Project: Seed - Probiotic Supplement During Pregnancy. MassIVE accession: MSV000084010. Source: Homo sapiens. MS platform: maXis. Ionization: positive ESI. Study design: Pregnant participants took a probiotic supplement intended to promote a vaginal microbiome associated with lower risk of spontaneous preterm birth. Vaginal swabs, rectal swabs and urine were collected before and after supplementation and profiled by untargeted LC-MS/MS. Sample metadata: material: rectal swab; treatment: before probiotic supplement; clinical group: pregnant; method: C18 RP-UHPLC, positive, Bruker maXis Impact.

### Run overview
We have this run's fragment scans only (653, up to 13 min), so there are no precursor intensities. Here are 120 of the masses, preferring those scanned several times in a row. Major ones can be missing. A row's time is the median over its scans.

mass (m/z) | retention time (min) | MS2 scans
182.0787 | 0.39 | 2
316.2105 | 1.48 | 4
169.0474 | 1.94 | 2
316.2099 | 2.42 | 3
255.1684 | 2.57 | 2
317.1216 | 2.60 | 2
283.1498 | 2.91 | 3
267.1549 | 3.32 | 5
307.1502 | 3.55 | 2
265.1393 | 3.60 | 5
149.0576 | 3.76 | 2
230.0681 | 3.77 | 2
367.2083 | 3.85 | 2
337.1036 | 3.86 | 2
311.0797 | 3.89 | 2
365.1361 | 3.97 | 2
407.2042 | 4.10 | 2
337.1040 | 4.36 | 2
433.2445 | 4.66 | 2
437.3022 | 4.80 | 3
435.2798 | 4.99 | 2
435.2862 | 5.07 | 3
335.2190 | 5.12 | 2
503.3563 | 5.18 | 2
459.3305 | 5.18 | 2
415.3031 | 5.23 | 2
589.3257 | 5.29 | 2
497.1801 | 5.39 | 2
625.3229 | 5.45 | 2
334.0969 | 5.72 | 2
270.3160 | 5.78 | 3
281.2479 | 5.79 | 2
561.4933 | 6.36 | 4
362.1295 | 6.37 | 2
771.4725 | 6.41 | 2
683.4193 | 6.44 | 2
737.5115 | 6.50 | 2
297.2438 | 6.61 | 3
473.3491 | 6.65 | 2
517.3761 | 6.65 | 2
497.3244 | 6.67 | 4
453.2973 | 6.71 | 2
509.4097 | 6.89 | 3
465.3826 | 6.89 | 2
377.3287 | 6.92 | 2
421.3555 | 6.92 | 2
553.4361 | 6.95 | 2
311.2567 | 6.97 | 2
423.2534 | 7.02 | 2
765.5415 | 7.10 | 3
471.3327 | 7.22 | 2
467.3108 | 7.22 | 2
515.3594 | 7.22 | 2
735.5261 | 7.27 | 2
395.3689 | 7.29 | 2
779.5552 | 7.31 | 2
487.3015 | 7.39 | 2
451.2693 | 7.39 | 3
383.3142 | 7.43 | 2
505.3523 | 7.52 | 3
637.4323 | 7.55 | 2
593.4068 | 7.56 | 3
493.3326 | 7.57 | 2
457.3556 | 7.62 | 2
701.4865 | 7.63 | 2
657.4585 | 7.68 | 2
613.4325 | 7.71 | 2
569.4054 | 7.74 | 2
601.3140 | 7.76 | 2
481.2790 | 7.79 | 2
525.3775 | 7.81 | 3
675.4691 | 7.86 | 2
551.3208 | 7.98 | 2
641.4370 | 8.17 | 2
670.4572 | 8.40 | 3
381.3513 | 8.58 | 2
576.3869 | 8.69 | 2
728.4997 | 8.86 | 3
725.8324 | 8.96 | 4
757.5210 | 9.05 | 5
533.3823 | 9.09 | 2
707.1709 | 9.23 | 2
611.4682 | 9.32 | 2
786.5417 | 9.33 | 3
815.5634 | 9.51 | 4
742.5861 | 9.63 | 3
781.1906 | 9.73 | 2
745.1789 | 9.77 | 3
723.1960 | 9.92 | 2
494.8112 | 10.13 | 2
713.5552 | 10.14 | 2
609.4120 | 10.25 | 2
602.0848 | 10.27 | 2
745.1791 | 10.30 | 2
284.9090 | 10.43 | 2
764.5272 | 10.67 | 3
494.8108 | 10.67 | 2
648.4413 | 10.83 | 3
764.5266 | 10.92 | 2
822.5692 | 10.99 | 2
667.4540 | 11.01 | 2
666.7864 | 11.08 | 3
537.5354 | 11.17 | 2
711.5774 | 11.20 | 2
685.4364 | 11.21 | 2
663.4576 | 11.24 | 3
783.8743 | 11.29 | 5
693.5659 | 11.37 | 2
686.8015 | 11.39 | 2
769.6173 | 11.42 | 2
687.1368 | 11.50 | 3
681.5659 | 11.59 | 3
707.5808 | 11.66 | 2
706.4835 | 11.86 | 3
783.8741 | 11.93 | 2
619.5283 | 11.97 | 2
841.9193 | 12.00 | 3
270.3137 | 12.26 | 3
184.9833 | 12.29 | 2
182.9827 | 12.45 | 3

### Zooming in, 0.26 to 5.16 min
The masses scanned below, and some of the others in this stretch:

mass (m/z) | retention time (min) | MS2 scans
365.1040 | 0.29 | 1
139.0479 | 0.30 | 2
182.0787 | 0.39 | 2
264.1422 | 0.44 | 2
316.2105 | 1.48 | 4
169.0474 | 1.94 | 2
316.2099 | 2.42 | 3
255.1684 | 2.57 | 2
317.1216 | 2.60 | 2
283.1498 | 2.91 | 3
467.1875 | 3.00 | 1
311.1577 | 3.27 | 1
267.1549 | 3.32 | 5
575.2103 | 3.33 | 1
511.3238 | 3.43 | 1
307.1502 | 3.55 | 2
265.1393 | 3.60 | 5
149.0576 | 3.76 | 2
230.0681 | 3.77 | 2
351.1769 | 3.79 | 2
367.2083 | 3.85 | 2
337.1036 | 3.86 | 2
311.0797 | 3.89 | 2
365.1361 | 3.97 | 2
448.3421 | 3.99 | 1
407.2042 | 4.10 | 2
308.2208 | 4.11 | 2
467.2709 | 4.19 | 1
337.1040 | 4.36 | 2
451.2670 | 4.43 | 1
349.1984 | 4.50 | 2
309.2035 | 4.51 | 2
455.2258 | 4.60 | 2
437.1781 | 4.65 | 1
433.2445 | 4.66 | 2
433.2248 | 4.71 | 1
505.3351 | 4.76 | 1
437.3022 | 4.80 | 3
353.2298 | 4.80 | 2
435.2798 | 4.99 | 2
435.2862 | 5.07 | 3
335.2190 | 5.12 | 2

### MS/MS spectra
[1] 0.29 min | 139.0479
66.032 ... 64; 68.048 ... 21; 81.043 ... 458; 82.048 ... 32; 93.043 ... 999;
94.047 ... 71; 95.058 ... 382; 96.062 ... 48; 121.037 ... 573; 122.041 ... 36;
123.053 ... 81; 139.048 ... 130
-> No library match. Candidate ion formulas, none certain: C4H8N2NaO2+, score 0.25.

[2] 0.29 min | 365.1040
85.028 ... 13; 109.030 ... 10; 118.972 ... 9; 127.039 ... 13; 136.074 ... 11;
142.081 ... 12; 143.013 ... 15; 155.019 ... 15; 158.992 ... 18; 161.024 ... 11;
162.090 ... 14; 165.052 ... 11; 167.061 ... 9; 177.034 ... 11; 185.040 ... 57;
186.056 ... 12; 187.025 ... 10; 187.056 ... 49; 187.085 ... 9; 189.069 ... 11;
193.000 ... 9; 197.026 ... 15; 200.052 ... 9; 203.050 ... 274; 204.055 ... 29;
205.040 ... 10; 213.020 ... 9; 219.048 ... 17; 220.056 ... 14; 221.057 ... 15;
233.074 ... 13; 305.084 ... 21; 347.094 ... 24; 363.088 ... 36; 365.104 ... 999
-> Ion C12H22NaO11+, likely [M+Na]+ of C12H22O11; structure open.
Possible structures for C12H22O11 [M+Na]+ (probability): beta-Galf-(1->4)-Galp, OCC(O)C1OC(OC2C(CO)OC(O)C(O)C2O)C(O)C1O 0.11 | beta-Galf-(1->5)-Galf, OCC(O)C1OC(OC(CO)C2OC(O)C(O)C2O)C(O)C1O 0.07 | other 0.82
Fragment ions: m/z 365.104 C12H22NaO11+ (precursor) | m/z 347.094 C12H20NaO10+ (H2O lost) | m/z 219.048 C8H11O7+ | m/z 203.050 C6H12NaO6+ | m/z 197.026 C5H9O8+ | m/z 187.056 C6H12NaO5+ | m/z 185.040 C6H10NaO5+ | m/z 158.992 C5H3O6+ | m/z 127.039 C6H7O3+ | m/z 85.028 C4H5O2+

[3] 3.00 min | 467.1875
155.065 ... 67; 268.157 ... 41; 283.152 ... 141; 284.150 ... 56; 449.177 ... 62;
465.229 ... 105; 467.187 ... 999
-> [M+Na]+ of C21H32O10; a weak lead is dihydrophaseic acid 4-O-glucoside, CC(C=CC1(O)C2(C)COC1(C)CC(OC1OC(CO)C(O)C(O)C1O)C2)=CC(=O)O or something close to it. Class: Prenol lipids. Another ion of the same compound would help confirm this.
Fragment ions: m/z 467.187 C21H32NaO10+ (precursor) | m/z 449.177 C21H30NaO9+ (H2O lost) | m/z 155.065 C6H12NaO3+

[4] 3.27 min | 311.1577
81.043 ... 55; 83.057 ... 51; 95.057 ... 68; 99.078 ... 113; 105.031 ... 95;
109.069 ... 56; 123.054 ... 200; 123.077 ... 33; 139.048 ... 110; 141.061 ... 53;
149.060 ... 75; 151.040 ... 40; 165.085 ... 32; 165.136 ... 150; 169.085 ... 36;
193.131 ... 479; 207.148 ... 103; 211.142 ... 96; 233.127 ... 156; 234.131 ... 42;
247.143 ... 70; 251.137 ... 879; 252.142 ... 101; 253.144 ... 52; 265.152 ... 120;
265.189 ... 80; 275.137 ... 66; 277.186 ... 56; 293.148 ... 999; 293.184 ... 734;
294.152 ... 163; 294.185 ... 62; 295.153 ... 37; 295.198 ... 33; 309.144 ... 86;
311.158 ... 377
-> Ion formula C15H23N2O5+; adduct and structure open.
Fragment ions: m/z 311.158 C15H23N2O5+ (precursor) | m/z 293.148 C15H21N2O4+ (H2O lost) | m/z 275.137 C15H19N2O3+ (2 H2O lost) | m/z 265.152 C14H21N2O3+ (CH2O2 lost) | m/z 251.137 C13H19N2O3+ (C2H4O2 lost) | m/z 247.143 C14H19N2O2+ (CH2O2 + H2O lost) | m/z 233.127 C13H17N2O2+ (C2H6O3 lost) | m/z 211.142 C11H19N2O2+ | m/z 207.148 C12H19N2O+ | m/z 193.131 C11H17N2O+ | m/z 165.136 C10H17N2+ | m/z 149.060 C9H9O2+ | m/z 139.048 C6H7N2O2+ | m/z 123.054 C6H7N2O+ | m/z 105.031 C7H5O+ | m/z 99.078 C6H11O+ | m/z 81.043 C4H5N2+

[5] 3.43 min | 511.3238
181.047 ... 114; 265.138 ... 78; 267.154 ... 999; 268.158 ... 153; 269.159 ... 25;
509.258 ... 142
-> Ion formula C26H48NaO8+; adduct and structure open.

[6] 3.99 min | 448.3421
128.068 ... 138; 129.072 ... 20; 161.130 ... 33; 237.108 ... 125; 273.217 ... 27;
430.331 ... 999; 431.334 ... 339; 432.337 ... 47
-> Ion formula C27H46NO4+; adduct and structure open.
Fragment ions: m/z 430.331 C27H44NO3+ (H2O lost) | m/z 237.108 C13H17O4+ | m/z 128.068 C6H10NO2+

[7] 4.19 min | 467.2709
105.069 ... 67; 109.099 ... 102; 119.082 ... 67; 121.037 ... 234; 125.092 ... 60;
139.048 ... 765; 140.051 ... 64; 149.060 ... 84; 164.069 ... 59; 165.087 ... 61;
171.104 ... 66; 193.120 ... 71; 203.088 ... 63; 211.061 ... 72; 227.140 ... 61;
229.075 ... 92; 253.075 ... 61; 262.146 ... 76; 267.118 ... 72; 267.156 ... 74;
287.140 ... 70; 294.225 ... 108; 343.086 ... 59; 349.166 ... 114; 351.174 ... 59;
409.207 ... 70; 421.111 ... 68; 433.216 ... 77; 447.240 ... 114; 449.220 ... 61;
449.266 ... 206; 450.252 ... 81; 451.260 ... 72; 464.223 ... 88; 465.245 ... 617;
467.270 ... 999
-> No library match. Candidate ion formulas, none certain: C31H35N2O2+, score 0.10.

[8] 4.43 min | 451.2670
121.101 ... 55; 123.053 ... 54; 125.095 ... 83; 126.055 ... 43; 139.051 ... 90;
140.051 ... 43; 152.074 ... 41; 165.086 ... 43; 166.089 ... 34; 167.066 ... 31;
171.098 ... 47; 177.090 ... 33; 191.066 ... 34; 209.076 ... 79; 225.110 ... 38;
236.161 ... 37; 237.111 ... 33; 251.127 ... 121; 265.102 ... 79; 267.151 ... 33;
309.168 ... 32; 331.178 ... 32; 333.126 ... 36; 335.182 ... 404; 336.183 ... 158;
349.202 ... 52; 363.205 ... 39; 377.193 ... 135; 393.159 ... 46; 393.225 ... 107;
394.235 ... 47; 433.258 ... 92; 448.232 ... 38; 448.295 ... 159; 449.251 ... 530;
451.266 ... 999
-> Ion formula probably C23H40NaO7+.

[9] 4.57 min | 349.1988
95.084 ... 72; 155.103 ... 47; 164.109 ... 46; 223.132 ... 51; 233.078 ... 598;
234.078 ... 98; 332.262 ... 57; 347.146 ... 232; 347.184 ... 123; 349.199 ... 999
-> Ion formula C18H30NaO5+; adduct and structure open. Another ion of the same compound would help confirm this.
Fragment ions: m/z 349.199 C18H30NaO5+ (precursor) | m/z 233.078 C11H14NaO4+ | m/z 223.132 C13H19O3+ | m/z 155.103 C7H16NaO2+

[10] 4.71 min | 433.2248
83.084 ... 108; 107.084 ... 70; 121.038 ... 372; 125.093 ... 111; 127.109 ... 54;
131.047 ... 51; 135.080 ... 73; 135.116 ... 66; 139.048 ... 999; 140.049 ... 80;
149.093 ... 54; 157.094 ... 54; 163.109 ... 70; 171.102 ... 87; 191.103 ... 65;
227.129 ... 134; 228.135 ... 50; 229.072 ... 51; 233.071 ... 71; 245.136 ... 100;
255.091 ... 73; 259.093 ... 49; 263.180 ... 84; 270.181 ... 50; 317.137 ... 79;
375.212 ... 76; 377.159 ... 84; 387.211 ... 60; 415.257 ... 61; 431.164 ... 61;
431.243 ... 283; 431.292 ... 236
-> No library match. Candidate ion formulas, none certain: C25H29N4O3+, score 0.10. Low-mass fragments fit 83.084 C6H11+.

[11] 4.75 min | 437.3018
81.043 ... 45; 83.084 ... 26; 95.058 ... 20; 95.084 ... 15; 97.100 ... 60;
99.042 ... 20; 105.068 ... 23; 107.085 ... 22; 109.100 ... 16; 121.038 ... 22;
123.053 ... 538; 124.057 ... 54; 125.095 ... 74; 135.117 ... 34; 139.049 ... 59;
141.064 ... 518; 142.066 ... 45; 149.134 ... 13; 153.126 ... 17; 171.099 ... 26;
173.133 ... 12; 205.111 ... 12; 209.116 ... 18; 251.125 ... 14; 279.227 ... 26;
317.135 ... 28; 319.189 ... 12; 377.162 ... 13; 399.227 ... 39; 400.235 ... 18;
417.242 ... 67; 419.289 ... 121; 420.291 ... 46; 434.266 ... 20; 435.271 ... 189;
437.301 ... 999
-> Ion C24H41N2O5+, likely [M+H]+ of C24H40N2O5; structure open. A better scan would help confirm this.
Fragment ions: m/z 437.301 C24H41N2O5+ (precursor) | m/z 419.289 C24H39N2O4+ (H2O lost) | m/z 171.099 C9H15O3+ | m/z 141.064 C6H9N2O2+ | m/z 139.049 C6H7N2O2+ | m/z 135.117 C10H15+ | m/z 125.095 C8H13O+ | m/z 123.053 C6H7N2O+ | m/z 121.038 C6H5N2O+ | m/z 107.085 C8H11+ | m/z 105.068 C8H9+ | m/z 97.100 C7H13+ | m/z 83.084 C6H11+ | m/z 81.043 C4H5N2+

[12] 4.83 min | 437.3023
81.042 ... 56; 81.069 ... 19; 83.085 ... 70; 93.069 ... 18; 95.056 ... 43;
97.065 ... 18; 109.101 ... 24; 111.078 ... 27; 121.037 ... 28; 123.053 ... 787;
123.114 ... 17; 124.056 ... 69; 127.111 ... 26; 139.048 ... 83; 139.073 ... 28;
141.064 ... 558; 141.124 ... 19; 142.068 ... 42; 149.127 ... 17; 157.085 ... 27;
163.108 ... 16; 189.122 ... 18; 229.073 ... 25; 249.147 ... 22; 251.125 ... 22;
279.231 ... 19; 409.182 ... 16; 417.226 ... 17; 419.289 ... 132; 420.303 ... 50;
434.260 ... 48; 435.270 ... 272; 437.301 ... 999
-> Ion formula probably C24H41N2O5+. A better scan would help confirm this.
Fragment ions: m/z 437.301 C24H41N2O5+ (precursor) | m/z 419.289 C24H39N2O4+ (H2O lost) | m/z 141.064 C6H9N2O2+ | m/z 139.048 C6H7N2O2+ | m/z 123.053 C6H7N2O+ | m/z 83.085 C6H11+ | m/z 81.042 C4H5N2+

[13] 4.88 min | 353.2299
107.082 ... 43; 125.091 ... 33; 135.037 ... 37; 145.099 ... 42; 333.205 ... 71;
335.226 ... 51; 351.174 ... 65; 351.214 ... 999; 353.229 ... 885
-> Ion formula probably C18H34NaO5+. A better scan would help confirm this.

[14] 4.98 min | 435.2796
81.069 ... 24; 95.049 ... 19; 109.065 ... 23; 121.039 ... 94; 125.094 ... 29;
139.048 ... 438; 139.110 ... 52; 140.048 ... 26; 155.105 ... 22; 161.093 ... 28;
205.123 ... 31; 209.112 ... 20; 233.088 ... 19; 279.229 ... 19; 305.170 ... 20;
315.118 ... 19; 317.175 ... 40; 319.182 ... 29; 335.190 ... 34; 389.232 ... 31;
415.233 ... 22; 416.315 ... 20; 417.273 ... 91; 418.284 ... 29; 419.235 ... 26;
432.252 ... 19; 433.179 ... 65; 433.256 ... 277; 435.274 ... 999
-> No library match. Candidate ion formulas, none certain: C23H39N4O2S+, score 0.20.

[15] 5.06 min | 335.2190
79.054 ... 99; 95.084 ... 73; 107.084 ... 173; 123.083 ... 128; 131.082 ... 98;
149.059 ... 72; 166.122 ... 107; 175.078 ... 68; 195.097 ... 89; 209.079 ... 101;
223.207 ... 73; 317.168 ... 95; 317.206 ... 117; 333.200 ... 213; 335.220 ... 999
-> Ion formula probably C18H32NaO4+. Another ion of the same compound would help confirm this.
Fragment ions: m/z 335.220 C18H32NaO4+ (precursor) | m/z 317.206 C18H30NaO3+ (H2O lost) | m/z 209.079 C9H14NaO4+ | m/z 195.097 C9H16NaO3+ | m/z 149.059 C9H9O2+ | m/z 79.054 C6H7+

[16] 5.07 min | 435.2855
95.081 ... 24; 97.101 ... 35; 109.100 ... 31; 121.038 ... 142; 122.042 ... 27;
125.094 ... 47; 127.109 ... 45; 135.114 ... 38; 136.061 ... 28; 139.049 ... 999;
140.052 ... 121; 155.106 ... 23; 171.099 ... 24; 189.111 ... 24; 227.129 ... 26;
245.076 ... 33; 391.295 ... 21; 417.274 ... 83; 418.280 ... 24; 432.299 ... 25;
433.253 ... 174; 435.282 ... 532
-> Ion formula probably C24H39N2O5+.
Fragment ions: m/z 435.282 C24H39N2O5+ (precursor) | m/z 417.274 C24H37N2O4+ (H2O lost) | m/z 139.049 C6H7N2O2+ | m/z 127.109 C8H15O+ | m/z 125.094 C8H13O+ | m/z 121.038 C6H5N2O+

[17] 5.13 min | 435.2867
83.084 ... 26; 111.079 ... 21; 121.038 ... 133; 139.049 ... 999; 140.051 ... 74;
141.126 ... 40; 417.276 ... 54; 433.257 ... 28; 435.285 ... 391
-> Ion C24H39N2O5+, likely [M+H]+ of C24H38N2O5; structure open.
Possible structures for C24H38N2O5 [M+H]+ (probability): O=C(O)CCCCCCCCCCCCCCCCC(=O)Nc1ncccc1C(=O)O (in silico) 0.11 | other 0.89
Fragment ions: m/z 435.285 C24H39N2O5+ (precursor) | m/z 417.276 C24H37N2O4+ (H2O lost) | m/z 141.126 C9H17O+ | m/z 139.049 C6H7N2O2+ | m/z 121.038 C6H5N2O+

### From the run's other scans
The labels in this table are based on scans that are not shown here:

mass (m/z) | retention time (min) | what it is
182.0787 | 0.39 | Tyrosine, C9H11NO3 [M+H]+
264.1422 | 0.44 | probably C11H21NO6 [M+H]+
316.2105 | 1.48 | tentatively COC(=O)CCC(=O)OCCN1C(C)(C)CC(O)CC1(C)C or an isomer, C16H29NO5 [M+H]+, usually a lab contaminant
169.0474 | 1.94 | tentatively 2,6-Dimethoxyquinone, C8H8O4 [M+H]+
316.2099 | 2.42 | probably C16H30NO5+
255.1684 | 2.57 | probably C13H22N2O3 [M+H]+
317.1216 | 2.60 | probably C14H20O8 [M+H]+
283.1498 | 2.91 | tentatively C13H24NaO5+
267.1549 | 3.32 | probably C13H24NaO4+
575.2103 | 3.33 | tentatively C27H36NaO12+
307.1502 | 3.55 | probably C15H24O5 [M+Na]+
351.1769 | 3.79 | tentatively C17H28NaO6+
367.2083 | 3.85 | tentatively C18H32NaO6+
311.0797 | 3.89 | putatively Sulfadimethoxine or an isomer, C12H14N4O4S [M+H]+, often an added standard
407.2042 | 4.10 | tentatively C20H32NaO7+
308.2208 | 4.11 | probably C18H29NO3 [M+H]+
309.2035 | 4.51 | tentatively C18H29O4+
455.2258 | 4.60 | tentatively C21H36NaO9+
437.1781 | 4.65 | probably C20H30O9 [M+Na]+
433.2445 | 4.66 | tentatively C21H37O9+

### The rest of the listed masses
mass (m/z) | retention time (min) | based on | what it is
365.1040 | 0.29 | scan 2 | probably C12H22O11 [M+Na]+
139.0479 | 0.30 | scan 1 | not assigned
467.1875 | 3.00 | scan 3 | tentatively dihydrophaseic acid 4-O-glucoside or an isomer, C21H32O10 [M+Na]+
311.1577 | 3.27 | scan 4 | C15H23N2O5+
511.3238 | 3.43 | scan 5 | C26H48NaO8+
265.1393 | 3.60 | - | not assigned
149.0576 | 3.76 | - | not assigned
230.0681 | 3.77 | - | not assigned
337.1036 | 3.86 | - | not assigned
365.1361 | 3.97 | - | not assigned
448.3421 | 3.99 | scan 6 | C27H46NO4+
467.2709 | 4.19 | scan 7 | not assigned
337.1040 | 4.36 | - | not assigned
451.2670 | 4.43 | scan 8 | tentatively C23H40NaO7+
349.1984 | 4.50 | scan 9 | probably C18H30NaO5+
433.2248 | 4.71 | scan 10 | not assigned
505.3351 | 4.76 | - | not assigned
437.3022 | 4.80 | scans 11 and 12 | probably C24H40N2O5 [M+H]+
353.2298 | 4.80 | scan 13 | tentatively C18H34NaO5+
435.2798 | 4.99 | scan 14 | not assigned
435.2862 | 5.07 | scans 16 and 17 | probably C24H38N2O5 [M+H]+
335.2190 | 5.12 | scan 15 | tentatively C18H32NaO4+